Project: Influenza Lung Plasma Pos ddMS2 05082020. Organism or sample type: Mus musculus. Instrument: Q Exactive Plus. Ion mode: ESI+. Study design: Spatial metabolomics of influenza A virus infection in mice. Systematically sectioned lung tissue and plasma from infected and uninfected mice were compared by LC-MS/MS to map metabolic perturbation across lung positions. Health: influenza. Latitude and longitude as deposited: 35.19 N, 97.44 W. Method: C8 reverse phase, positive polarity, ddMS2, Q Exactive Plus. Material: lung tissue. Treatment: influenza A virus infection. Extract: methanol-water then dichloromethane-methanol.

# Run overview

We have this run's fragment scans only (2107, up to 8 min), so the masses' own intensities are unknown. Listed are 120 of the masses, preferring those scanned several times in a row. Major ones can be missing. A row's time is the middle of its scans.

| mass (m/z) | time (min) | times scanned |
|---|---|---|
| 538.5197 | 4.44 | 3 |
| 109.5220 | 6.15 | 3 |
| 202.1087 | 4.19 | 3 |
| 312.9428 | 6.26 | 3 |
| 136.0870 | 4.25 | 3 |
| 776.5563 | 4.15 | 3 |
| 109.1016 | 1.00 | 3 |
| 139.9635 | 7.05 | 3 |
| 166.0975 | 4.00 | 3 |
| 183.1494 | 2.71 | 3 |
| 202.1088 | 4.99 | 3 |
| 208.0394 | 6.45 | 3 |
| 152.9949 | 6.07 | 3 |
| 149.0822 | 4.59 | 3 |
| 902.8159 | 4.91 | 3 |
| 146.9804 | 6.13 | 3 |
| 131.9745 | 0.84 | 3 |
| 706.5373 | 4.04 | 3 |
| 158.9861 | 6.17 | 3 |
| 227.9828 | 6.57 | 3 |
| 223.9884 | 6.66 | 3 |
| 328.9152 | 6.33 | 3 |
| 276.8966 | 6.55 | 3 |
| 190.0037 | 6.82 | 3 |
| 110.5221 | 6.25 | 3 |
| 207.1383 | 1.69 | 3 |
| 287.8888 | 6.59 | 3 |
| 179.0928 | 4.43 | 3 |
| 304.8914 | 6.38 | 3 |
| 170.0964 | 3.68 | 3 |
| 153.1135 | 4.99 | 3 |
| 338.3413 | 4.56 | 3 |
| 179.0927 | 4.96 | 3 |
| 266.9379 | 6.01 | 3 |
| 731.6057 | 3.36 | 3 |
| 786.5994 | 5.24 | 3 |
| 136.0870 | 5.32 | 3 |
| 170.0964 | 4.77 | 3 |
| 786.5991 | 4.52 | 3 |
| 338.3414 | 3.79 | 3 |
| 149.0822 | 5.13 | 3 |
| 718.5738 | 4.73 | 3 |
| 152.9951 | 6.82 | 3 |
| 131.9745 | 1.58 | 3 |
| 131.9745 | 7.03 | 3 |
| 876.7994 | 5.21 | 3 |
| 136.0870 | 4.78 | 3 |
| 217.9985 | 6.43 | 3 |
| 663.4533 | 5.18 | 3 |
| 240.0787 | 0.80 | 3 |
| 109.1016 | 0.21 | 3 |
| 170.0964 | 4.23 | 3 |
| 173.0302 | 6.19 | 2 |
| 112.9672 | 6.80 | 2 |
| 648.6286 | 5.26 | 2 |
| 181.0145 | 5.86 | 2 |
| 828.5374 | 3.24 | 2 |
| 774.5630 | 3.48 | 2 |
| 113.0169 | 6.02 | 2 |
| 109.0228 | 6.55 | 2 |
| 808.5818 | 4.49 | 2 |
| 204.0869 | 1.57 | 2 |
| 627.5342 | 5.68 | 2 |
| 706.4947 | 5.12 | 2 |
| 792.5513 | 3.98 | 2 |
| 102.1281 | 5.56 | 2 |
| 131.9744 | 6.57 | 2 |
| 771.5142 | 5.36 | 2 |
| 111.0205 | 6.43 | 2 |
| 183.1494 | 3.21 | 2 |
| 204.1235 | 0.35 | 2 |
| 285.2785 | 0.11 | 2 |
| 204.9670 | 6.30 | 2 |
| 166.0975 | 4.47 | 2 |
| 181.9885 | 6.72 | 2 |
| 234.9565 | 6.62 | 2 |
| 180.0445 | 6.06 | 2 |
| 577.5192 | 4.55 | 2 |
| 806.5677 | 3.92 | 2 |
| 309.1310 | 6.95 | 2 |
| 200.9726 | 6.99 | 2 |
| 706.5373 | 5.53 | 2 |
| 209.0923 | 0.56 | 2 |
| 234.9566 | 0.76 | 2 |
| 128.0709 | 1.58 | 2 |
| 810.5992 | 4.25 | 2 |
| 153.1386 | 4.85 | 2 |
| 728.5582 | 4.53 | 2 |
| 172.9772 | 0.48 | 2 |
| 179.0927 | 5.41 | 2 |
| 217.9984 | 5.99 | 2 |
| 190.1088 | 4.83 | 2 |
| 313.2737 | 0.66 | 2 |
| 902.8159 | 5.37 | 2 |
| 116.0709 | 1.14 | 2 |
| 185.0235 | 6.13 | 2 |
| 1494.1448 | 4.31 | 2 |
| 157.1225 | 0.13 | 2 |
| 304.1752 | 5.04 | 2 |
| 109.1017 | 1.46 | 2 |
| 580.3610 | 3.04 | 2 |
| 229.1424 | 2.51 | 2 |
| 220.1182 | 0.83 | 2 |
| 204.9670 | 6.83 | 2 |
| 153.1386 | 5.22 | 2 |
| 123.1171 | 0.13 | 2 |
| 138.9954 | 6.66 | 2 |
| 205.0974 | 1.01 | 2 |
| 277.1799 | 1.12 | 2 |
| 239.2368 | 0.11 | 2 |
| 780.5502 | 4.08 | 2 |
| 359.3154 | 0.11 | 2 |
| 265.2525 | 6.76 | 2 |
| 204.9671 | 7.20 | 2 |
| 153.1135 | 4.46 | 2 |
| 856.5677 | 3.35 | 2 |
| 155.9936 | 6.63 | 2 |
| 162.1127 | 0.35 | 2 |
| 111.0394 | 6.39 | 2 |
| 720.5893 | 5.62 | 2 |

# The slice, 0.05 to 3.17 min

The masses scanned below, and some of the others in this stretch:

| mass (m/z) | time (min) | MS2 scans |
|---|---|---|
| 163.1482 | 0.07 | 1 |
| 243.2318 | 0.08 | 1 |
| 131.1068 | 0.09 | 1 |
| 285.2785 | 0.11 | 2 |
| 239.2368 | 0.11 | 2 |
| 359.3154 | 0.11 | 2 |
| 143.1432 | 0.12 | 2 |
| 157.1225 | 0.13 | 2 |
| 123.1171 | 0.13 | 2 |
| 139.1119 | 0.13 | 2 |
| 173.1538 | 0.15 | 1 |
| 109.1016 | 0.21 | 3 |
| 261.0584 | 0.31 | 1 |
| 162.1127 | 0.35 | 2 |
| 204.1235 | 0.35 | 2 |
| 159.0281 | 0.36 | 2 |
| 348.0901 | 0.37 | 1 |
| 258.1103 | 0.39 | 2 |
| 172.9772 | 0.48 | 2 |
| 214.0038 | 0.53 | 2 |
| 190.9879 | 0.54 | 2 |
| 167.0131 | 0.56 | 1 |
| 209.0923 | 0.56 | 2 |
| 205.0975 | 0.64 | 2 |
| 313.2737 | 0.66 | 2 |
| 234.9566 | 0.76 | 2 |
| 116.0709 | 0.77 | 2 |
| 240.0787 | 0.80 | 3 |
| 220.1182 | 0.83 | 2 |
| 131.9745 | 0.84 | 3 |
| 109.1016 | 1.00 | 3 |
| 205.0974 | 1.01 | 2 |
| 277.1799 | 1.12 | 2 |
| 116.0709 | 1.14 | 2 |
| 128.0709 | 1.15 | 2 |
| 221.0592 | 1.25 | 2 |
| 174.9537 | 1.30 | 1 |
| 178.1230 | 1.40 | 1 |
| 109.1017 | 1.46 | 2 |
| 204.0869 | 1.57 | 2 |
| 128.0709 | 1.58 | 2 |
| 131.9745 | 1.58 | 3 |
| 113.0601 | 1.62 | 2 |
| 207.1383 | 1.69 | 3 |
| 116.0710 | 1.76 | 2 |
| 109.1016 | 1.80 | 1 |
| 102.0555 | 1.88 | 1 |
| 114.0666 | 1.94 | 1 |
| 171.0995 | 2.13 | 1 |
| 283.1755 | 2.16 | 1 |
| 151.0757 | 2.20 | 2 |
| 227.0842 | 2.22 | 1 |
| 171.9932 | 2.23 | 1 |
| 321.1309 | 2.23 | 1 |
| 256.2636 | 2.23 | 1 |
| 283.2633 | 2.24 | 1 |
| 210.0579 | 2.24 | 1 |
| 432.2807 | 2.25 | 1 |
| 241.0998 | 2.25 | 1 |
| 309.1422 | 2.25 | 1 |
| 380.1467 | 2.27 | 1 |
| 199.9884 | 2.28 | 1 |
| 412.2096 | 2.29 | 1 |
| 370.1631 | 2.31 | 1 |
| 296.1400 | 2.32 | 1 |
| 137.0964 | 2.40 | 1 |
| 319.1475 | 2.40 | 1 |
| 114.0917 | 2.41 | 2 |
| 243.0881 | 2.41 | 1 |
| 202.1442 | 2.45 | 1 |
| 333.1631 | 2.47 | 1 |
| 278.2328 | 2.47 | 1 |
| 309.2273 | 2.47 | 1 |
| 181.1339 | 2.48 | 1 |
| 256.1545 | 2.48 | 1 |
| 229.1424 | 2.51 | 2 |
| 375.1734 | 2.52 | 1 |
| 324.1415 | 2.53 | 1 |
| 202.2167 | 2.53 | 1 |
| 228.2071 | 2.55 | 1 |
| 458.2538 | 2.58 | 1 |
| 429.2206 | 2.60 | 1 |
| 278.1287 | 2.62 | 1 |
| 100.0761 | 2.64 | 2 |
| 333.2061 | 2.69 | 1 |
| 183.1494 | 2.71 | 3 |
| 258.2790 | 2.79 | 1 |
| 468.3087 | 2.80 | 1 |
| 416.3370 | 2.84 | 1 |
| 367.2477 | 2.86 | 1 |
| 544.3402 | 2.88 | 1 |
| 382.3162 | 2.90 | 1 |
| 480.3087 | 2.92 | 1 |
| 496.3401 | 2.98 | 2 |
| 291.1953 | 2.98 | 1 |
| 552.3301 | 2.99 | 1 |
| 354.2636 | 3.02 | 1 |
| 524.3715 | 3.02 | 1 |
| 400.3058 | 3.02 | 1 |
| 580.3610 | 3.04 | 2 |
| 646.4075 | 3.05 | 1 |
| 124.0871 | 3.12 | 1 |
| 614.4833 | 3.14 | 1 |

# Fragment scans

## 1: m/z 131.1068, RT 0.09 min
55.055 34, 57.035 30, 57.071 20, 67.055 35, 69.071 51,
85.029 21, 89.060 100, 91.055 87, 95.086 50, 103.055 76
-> C7H15O2+; most likely C7H14O2 as [M+H]+. No structure assigned.
Peak assignments:
- 95.086 C7H11+
- 69.071 C5H9+
- 67.055 C5H7+
- 57.071 C4H9+
- 57.035 C3H5O+
- 55.055 C4H7+
Structure candidates for C7H14O2 [M+H]+, most likely first:
- Heptanoate, CCCCCCC(=O)O (0.45)
- other (0.55)

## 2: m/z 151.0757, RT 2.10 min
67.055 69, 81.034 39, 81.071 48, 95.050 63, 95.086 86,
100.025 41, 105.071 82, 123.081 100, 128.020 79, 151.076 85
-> The ion is C9H11O2+.
Peak assignments:
- 151.076 C9H11O2+ (precursor)
- 123.081 C8H11O+
- 105.071 C8H9+
- 95.086 C7H11+
- 95.050 C6H7O+
- 81.071 C6H9+
- 81.034 C5H5O+
- 67.055 C5H7+

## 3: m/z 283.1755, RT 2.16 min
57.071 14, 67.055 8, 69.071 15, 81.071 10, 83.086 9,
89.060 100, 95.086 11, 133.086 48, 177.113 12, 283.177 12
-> C12H26O7, seen as [M+H]+; assigned to Hexaethylene glycol, OCCOCCOCCOCCOCCOCCO. Likely class: Organooxygen compounds.
Peak assignments:
- 283.177 C12H27O7+ (precursor)
- 177.113 C8H17O4+ (*CCOCCOCCOCCO)
- 133.086 C6H13O3+ (*CCOCCOCCO)
- 95.086 C7H11+
- 89.060 C4H9O2+ (*CCOCCO)
- 83.086 C6H11+
- 81.071 C6H9+
- 69.071 C5H9+
- 67.055 C5H7+
- 57.071 C4H9+
Structure candidates for C12H26O7 [M+H]+, most likely first:
- Hexaethylene glycol, OCCOCCOCCOCCOCCOCCO (0.94)
- other (0.06)

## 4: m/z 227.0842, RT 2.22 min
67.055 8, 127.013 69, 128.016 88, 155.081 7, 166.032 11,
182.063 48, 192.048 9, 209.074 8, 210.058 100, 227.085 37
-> Reads as iron adduct ion (FeC9H19N2O+).

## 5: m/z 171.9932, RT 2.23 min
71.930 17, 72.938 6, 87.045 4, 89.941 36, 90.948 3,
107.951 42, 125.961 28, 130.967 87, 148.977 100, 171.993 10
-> Reads as inorganic or metal-containing ion.

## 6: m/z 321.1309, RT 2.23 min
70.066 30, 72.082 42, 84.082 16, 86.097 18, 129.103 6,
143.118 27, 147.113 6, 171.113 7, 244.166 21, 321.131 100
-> Appears at about the same time as scan 3, and together they fit one molecule, C12H26O7, as [M+H]+ there and [M+K]+ here. From this scan alone: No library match. Tentative formulas, best first: C13H17N6O4+, score 0.13. Fragments with one fitting formula: 147.113 C6H15N2O2+, 86.097 C5H12N+, 84.082 C5H10N+, 72.082 C4H10N+, 70.066 C4H8N+. Commonly read as 86.097 (leucine or isoleucine immonium), 84.082 (lysine or pipecolate immonium), 70.066 (proline immonium), though other structures fit.

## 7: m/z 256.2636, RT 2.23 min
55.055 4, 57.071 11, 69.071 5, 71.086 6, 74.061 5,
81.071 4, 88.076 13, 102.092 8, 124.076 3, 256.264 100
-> Likely Palmitamide, CCCCCCCCCCCCCCCC(N)=O or a close isomer (C16H33NO, [M+H]+). Likely class: Fatty Acyls.
Peak assignments:
- 256.264 C16H34NO+ (precursor)
- 102.092 C5H12NO+
- 88.076 C4H10NO+
- 81.071 C6H9+
- 74.061 C3H8NO+
- 71.086 C5H11+
- 69.071 C5H9+
- 57.071 C4H9+
- 55.055 C4H7+

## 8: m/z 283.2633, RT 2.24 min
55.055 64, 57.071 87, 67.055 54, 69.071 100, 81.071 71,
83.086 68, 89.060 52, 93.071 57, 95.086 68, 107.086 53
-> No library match. No formula scored well. Fragments with one fitting formula: 95.086 C7H11+, 89.060 C4H9O2+, 83.086 C6H11+, 81.071 C6H9+, 69.071 C5H9+, 67.055 C5H7+, 57.071 C4H9+, 55.055 C4H7+. Commonly read as 89.060 (polyethylene glycol unit), though other structures fit.

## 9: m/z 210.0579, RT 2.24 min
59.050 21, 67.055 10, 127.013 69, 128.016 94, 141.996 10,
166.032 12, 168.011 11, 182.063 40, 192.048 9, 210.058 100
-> Reads as iron adduct ion (FeC9H16NO+).

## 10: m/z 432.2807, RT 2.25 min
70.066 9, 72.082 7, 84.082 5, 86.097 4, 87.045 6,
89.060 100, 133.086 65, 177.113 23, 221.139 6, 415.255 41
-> Likely Nonaethylene glycol, OCCOCCOCCOCCOCCOCCOCCOCCOCCO (C18H38O10, [M+NH4]+). Likely class: Organooxygen compounds.
Peak assignments:
- 415.255 C18H39O10+
- 221.139 C10H21O5+ (*CCOCCOCCOCCOCCO)
- 177.113 C8H17O4+ (*CCOCCOCCOCCO)
- 133.086 C6H13O3+ (*CCOCCOCCO)
- 89.060 C4H9O2+ (*CCOCCO)
- 87.045 C4H7O2+
Structure candidates for C18H38O10 [M+NH4]+, most likely first:
- Nonaethylene glycol, OCCOCCOCCOCCOCCOCCOCCOCCOCCO (0.87)
- other (0.13)

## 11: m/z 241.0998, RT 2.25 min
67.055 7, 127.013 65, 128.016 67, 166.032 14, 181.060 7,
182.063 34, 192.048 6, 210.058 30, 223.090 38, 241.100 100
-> Reads as iron adduct ion (FeC10H21N2O+).

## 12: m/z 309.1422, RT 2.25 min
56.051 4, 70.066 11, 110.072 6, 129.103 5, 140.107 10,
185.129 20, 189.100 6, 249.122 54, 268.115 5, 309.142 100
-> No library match. No formula scored well. Mass differences fit C2H4O2 to 249.122. Fragments with one fitting formula: 129.103 C6H13N2O+, 110.072 C5H8N3+, 70.066 C4H8N+, 56.051 C3H6N+. Commonly read as 70.066 (proline immonium), though other structures fit.

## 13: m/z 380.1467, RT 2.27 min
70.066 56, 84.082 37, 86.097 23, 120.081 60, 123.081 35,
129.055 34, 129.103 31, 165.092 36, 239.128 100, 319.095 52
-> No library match. Tentative formulas, best first: C15H27NO8P+, score 0.55; C20H23NNaO5+, score 0.33. The first would be C15H26NO8P as [M+H]+. If C15H27NO8P+: fragments: 319.095 C13H20O7P+, 239.128 C13H19O4+, 165.092 C10H13O2+, 129.055 C6H9O3+, 123.081 C8H11O+, 120.081 C8H10N+, 86.097 C5H12N+, 84.082 C5H10N+, 70.066 C4H8N+. Mass differences fit C2H8NO4P to 239.128.

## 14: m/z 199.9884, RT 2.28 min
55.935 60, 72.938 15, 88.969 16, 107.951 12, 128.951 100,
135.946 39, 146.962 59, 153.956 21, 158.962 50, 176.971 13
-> Reads as inorganic or metal-containing ion.

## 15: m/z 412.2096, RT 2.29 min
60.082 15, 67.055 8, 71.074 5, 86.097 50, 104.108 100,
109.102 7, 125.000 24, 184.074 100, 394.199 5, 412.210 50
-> A weak lead: LPC 9:1;O, C17H34NO8P, [M+H]+.
Peak assignments:
- 412.210 C17H35NO8P+ (precursor)
- 184.074 C5H15NO4P+
- 125.000 C2H6O4P+
- 109.102 C8H13+
- 104.108 C5H14NO+
- 86.097 C5H12N+
- 67.055 C5H7+
- 60.082 C3H10N+

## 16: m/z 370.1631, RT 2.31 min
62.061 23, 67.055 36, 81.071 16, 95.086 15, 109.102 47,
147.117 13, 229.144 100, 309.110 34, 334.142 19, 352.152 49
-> A weak lead: LPE 9:1;O, C14H28NO8P, [M+H]+.
Peak assignments:
- 334.142 C14H25NO6P+
- 309.110 C12H22O7P+
- 229.144 C12H21O4+
- 147.117 C11H15+
- 109.102 C8H13+
- 95.086 C7H11+
- 81.071 C6H9+
- 67.055 C5H7+
- 62.061 C2H8NO+

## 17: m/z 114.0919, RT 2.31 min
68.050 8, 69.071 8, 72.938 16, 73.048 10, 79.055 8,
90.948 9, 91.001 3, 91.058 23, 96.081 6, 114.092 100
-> The ion is C6H12NO+. A better scan would help confirm this.

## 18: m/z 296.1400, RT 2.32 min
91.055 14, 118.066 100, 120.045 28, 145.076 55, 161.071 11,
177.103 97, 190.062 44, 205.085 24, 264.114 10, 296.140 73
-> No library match. Tentative formulas, best first: C17H18N3O2+, score 0.89. The first would be C17H17N3O2 as [M+H]+. If C17H18N3O2+: peaks explained: 264.114 C16H14N3O+, 190.062 C9H8N3O2+, 177.103 C10H13N2O+, 161.071 C9H9N2O+, 145.076 C9H9N2+, 120.045 C7H6NO+, 118.066 C8H8N+, 91.055 C7H7+.

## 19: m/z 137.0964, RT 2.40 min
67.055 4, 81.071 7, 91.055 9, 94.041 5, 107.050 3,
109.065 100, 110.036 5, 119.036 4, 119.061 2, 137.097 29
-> The ion is C9H13O+.
Peak assignments:
- 137.097 C9H13O+ (precursor)
- 109.065 C7H9O+
- 91.055 C7H7+
- 81.071 C6H9+

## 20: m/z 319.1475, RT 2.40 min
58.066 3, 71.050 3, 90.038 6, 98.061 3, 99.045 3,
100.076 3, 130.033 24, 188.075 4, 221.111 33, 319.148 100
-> The ion is best explained as C17H23N2O2S+.
Peak assignments:
- 319.148 C17H23N2O2S+ (precursor)
- 221.111 C12H17N2S+
- 188.075 C8H14NO2S+
- 130.033 C5H8NOS+
- 100.076 C5H10NO+
- 99.045 C5H7O2+
- 98.061 C5H8NO+
- 90.038 C3H8NS+
- 71.050 C4H7O+
- 58.066 C3H8N+

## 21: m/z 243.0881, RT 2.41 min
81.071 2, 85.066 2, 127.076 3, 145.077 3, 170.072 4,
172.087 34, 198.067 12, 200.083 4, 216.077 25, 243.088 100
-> lumichrome, C12H10N4O2, [M+H]+, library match (level 2). SMILES Cc1cc2nc3[nH]c(=O)[nH]c(=O)c3nc2cc1C. Belongs to Organoheterocyclic compounds / Pteridines and derivatives.
Peak assignments:
- 243.088 C12H11N4O2+ (precursor)
- 216.077 C11H10N3O2+
- 200.083 C11H10N3O+
- 198.067 C11H8N3O+
- 172.087 C10H10N3+
- 170.072 C10H8N3+
- 145.077 C9H9N2+

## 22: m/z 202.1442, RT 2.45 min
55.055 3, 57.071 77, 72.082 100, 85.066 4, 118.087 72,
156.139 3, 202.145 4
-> C10H20NO3+; most likely C10H19NO3 as [M+H]+. No structure assigned. Likely class: Carboxylic acids and derivatives.
Peak assignments:
- 202.145 C10H20NO3+ (precursor)
- 118.087 C5H12NO2+
- 85.066 C5H9O+
- 72.082 C4H10N+
- 57.071 C4H9+
Structure candidates for C10H19NO3 [M+H]+, most likely first:
- 3-methyl-2-(2-methylbutanoylamino)butanoic acid, CCC(C)C(=O)NC(C(=O)O)C(C)C (in silico) (0.07)
- CC(C)CC(=O)NC(C(=O)O)C(C)C (0.04)
- other (0.89)

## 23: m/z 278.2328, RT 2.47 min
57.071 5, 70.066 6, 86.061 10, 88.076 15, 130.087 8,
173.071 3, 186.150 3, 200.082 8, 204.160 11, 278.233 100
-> C14H32NO4+; most likely C14H31NO4 as [M+H]+. No structure assigned.
Peak assignments:
- 278.233 C14H32NO4+ (precursor)
- 204.160 C10H22NO3+
- 130.087 C6H12NO2+
- 88.076 C4H10NO+
- 86.061 C4H8NO+
- 70.066 C4H8N+
- 57.071 C4H9+
Structure candidates for C14H31NO4 [M+H]+, most likely first:
- 1-butoxy-3-[(3-butoxy-2-hydroxypropyl)amino]propan-2-ol, CCCCOCC(O)CNCC(O)COCCCC (0.35)
- CCCCOCC(O)CNCC(O)COCC(C)C (in silico) (0.04)
- other (0.61)

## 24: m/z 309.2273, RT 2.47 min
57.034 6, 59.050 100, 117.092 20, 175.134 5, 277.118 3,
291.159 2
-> C15H33O6+; most likely C15H32O6 as [M+H]+. No structure assigned. Likely class: Organooxygen compounds.
Peak assignments:
- 175.134 C9H19O3+
- 117.092 C6H13O2+
- 59.050 C3H7O+
- 57.034 C3H5O+
Structure candidates for C15H32O6 [M+H]+, most likely first:
- PPG (5), CC(O)COC(C)COC(C)COC(C)COC(C)CO (0.28)
- CC(O)COCC(C)OC(C)COCC(C)OC(C)CO (0.08)
- CC(O)COC(C)COCC(C)OCC(C)OCC(C)O (0.04)
- OCCCOCCCOCCCOCCCOCCCO (0.03)
- other (0.57)

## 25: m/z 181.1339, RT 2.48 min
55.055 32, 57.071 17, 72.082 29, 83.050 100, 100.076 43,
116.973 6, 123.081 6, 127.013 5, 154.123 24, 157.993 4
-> The ion is C10H17N2O+.
Peak assignments:
- 154.123 C9H16NO+
- 123.081 C8H11O+
- 100.076 C5H10NO+
- 83.050 C5H7O+
- 72.082 C4H10N+
- 57.071 C4H9+
- 55.055 C4H7+

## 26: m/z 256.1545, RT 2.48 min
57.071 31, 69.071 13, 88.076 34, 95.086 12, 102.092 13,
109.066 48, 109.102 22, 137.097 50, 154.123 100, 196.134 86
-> The ion is C13H22NO4+.
Peak assignments:
- 196.134 C11H18NO2+
- 154.123 C9H16NO+
- 137.097 C9H13O+
- 109.102 C8H13+
- 109.066 C7H9O+
- 102.092 C5H12NO+
- 95.086 C7H11+
- 88.076 C4H10NO+
- 69.071 C5H9+
- 57.071 C4H9+

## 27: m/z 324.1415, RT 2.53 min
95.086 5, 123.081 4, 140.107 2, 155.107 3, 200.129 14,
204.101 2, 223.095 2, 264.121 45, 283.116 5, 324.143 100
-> C14H23NNaO6+; most likely C14H23NO6 as [M+Na]+. No structure assigned.
Peak assignments:
- 324.143 C14H23NNaO6+ (precursor)
- 283.116 C12H20NaO6+
- 264.121 C12H19NNaO4+
- 223.095 C10H16NaO4+
- 204.101 C10H15NNaO2+
- 200.129 C10H18NO3+
- 155.107 C9H15O2+
- 140.107 C8H14NO+
- 123.081 C8H11O+
- 95.086 C7H11+

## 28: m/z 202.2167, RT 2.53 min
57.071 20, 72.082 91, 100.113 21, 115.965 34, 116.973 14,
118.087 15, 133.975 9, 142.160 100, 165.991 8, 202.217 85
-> C12H28NO+; most likely C12H27NO as [M+H]+. No structure assigned. Likely class: Organonitrogen compounds.
Peak assignments:
- 202.217 C12H28NO+ (precursor)
- 142.160 C9H20N+
- 100.113 C6H14N+
- 72.082 C4H10N+
- 57.071 C4H9+

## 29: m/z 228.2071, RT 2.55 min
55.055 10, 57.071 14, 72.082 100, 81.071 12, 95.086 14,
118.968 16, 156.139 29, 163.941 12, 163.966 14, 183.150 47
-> The ion is C12H26N3O+.
Peak assignments:
- 183.150 C10H19N2O+
- 156.139 C9H18NO+
- 95.086 C7H11+
- 81.071 C6H9+
- 72.082 C4H10N+
- 57.071 C4H9+
- 55.055 C4H7+

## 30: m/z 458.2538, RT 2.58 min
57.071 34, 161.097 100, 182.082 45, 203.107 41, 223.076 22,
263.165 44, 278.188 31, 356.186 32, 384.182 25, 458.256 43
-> C26H36NO6+; most likely C26H35NO6 as [M+H]+. No structure assigned.
Peak assignments:
- 458.256 C26H36NO6+ (precursor)
- 384.182 C22H26NO5+
- 356.186 C21H26NO4+
- 278.188 C17H26O3+•
- 263.165 C16H23O3+
- 223.076 C15H11O2+
- 203.107 C13H15O2+
- 182.082 C9H12NO3+
- 161.097 C11H13O+
- 57.071 C4H9+

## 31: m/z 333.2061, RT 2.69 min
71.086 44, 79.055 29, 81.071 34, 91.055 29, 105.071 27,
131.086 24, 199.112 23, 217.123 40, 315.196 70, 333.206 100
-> The ion is C20H29O4+.
Peak assignments:
- 333.206 C20H29O4+ (precursor)
- 315.196 C20H27O3+
- 199.112 C14H15O+
- 131.086 C10H11+
- 105.071 C8H9+
- 91.055 C7H7+
- 81.071 C6H9+
- 79.055 C6H7+
- 71.086 C5H11+
Structure candidates for C20H28O4 [M+H]+, most likely first:
- 7-[2-oxo-5-(3-oxooct-1-enyl)cyclopentyl]hept-5-ynoic acid, CCCCCC(=O)C=CC1CCC(=O)C1CC#CCCCC(=O)O (0.39)
- other (0.61)

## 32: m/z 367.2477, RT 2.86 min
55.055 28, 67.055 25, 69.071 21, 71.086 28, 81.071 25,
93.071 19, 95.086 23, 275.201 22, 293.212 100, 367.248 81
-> The ion is C21H35O5+.
Peak assignments:
- 367.248 C21H35O5+ (precursor)
- 293.212 C18H29O3+
- 275.201 C18H27O2+
- 95.086 C7H11+
- 93.071 C7H9+
- 81.071 C6H9+
- 71.086 C5H11+
- 69.071 C5H9+
- 67.055 C5H7+
- 55.055 C4H7+

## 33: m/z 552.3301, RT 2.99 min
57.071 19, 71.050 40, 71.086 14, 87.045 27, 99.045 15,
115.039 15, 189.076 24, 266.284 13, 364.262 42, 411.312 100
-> The ion is C26H51NO9P+. Likely class: Glycerophospholipids.
Peak assignments:
- 411.312 C24H43O5+
- 364.262 C18H39NO4P+
- 189.076 C8H13O5+
- 115.039 C5H7O3+
- 99.045 C5H7O2+
- 87.045 C4H7O2+
- 71.086 C5H11+
- 71.050 C4H7O+
- 57.071 C4H9+

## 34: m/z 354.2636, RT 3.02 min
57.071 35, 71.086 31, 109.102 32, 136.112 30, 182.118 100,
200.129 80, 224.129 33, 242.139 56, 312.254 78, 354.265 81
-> The ion is C20H36NO4+.
Peak assignments:
- 354.265 C20H36NO4+ (precursor)
- 312.254 C18H34NO3+
- 242.139 C12H20NO4+
- 224.129 C12H18NO3+
- 200.129 C10H18NO3+
- 182.118 C10H16NO2+
- 136.112 C9H14N+
- 109.102 C8H13+
- 71.086 C5H11+
- 57.071 C4H9+

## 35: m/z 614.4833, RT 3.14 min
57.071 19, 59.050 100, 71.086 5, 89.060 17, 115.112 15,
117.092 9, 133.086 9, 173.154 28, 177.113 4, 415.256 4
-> C31H68NO10+; most likely C31H64O10 as [M+NH4]+. No structure assigned. Likely class: Organooxygen compounds.
Peak assignments:
- 415.256 C18H39O10+
- 177.113 C8H17O4+
- 173.154 C10H21O2+
- 133.086 C6H13O3+
- 117.092 C6H13O2+
- 115.112 C7H15O+
- 89.060 C4H9O2+
- 71.086 C5H11+
- 59.050 C3H7O+
- 57.071 C4H9+
Structure candidates for C31H64O10 [M+NH4]+, most likely first:
- CCCCOCC(C)OCC(C)OCC(C)OCC(C)OCC(C)OCC(C)OCC(C)OCC(C)OCC(C)O (0.46)
- CCCCOC(C)COC(C)COC(C)COC(C)COC(C)COC(C)COC(C)COC(C)COC(C)CO (0.09)
- other (0.45)

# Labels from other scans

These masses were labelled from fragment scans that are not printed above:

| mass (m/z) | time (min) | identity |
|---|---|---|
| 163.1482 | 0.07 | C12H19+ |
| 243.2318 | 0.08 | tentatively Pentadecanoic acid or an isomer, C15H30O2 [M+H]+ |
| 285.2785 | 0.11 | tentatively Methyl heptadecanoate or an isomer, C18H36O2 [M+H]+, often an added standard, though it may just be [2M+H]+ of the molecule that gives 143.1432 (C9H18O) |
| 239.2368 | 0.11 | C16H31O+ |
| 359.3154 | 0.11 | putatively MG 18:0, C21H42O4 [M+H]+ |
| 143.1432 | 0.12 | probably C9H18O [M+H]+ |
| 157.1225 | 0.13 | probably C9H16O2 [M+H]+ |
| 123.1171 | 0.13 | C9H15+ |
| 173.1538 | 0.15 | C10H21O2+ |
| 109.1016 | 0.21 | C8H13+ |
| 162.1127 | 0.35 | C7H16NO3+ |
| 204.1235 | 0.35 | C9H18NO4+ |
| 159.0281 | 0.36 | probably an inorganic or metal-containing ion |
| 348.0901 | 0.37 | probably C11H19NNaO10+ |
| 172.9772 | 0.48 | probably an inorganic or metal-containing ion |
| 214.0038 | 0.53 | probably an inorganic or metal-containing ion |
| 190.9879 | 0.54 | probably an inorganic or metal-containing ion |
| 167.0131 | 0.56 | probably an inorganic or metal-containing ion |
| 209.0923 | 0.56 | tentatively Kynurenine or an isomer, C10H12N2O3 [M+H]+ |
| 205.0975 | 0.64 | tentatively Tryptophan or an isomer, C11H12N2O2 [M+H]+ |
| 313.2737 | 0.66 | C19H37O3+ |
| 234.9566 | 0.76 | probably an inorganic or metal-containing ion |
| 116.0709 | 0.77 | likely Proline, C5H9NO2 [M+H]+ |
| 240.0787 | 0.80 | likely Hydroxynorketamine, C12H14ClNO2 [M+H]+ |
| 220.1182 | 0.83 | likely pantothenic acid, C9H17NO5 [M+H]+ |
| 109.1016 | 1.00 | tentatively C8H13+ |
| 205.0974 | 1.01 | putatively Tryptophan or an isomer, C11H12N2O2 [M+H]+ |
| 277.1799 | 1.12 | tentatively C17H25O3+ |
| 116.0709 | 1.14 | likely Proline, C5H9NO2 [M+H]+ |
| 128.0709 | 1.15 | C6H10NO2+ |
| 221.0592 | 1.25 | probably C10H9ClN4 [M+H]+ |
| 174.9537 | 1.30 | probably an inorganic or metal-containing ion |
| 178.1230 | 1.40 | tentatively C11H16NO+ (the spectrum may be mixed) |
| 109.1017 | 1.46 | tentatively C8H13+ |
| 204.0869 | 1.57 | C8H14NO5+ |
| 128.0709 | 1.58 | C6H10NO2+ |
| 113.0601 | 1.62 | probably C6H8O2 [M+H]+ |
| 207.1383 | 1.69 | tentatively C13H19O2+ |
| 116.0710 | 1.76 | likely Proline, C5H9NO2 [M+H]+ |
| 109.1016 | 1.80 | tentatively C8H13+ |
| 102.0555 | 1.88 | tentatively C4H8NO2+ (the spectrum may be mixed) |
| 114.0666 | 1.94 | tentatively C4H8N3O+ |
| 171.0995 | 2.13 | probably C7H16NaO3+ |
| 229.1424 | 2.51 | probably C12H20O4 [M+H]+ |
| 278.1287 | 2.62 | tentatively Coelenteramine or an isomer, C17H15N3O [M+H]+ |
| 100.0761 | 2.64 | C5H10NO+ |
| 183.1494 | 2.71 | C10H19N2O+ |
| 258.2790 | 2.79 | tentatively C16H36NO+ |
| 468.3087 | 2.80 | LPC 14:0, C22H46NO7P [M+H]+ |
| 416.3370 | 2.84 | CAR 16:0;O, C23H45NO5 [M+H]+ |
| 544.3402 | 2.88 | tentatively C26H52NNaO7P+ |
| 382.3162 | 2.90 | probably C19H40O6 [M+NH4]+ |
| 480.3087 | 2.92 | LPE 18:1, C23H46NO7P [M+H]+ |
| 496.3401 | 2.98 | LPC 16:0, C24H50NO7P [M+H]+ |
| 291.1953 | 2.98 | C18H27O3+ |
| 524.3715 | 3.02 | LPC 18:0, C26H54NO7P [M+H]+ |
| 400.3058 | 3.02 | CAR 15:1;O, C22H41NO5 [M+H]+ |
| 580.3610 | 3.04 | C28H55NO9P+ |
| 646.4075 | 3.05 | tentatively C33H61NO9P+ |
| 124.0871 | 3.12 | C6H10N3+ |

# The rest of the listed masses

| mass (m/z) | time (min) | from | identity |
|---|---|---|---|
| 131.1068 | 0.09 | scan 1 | probably C7H14O2 [M+H]+ |
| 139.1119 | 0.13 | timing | probably [M+H-H2O]+ of the molecule that gives 157.1225 (C9H16O2) |
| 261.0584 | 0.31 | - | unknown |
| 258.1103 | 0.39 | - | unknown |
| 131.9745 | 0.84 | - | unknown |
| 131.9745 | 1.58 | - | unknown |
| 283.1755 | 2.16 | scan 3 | Hexaethylene glycol, C12H26O7 [M+H]+, usually a lab contaminant |
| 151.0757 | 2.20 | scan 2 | C9H11O2+ |
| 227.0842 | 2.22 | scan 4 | probably an iron adduct ion |
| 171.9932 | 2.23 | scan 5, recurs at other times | probably an inorganic or metal-containing ion (perhaps background, or a peak's tail) |
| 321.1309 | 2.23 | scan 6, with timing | probably [M+K]+ of the molecule that gives 283.1755 (Hexaethylene glycol), usually a lab contaminant |
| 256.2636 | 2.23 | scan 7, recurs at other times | likely Palmitamide or an isomer, C16H33NO [M+H]+, usually a lab contaminant (perhaps background, or a peak's tail) |
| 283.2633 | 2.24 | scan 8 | unknown |
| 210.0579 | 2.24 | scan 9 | probably an iron adduct ion |
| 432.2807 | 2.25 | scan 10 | likely Nonaethylene glycol, C18H38O10 [M+NH4]+, usually a lab contaminant |
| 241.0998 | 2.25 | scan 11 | probably an iron adduct ion |
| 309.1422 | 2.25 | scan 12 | unknown |
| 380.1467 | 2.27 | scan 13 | unknown |
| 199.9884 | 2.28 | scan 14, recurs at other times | probably an inorganic or metal-containing ion (perhaps background, or a peak's tail) |
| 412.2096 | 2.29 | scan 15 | tentatively LPC 9:1;O, C17H34NO8P [M+H]+ |
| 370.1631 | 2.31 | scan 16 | tentatively LPE 9:1;O, C14H28NO8P [M+H]+ |
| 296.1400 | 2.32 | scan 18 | unknown |
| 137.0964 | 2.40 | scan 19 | C9H13O+ |
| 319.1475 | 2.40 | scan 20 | C17H23N2O2S+ |
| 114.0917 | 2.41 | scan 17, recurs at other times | probably C6H12NO+ (perhaps background, or a peak's tail) |
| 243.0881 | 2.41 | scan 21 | putatively lumichrome, C12H10N4O2 [M+H]+ |
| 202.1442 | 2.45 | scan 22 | probably C10H19NO3 [M+H]+ |
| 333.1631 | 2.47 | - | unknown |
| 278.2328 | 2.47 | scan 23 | probably C14H31NO4 [M+H]+ |
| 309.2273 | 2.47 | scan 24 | probably C15H32O6 [M+H]+ |
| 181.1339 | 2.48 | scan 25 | C10H17N2O+ |
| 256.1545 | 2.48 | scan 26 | C13H22NO4+ |
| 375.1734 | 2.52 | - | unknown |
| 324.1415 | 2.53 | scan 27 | probably C14H23NO6 [M+Na]+ |
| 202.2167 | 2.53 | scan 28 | probably C12H27NO [M+H]+ |
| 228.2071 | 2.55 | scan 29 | C12H26N3O+ |
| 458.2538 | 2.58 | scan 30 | probably C26H35NO6 [M+H]+ |
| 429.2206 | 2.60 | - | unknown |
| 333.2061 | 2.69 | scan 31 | C20H29O4+ |
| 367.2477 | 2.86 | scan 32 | C21H35O5+ |
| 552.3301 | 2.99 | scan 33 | C26H51NO9P+ |
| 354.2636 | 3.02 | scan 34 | C20H36NO4+ |
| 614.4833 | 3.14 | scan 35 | probably C31H64O10 [M+NH4]+ |

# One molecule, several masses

- At 0.13 min, 2 masses probably come from one molecule, C9H16O2: 157.1225 [M+H]+ and 139.1119 [M+H-H2O]+.
- At 2.16 min, 2 masses probably come from one molecule, Hexaethylene glycol (C12H26O7), usually a lab contaminant: 283.1755 [M+H]+ and 321.1309 [M+K]+.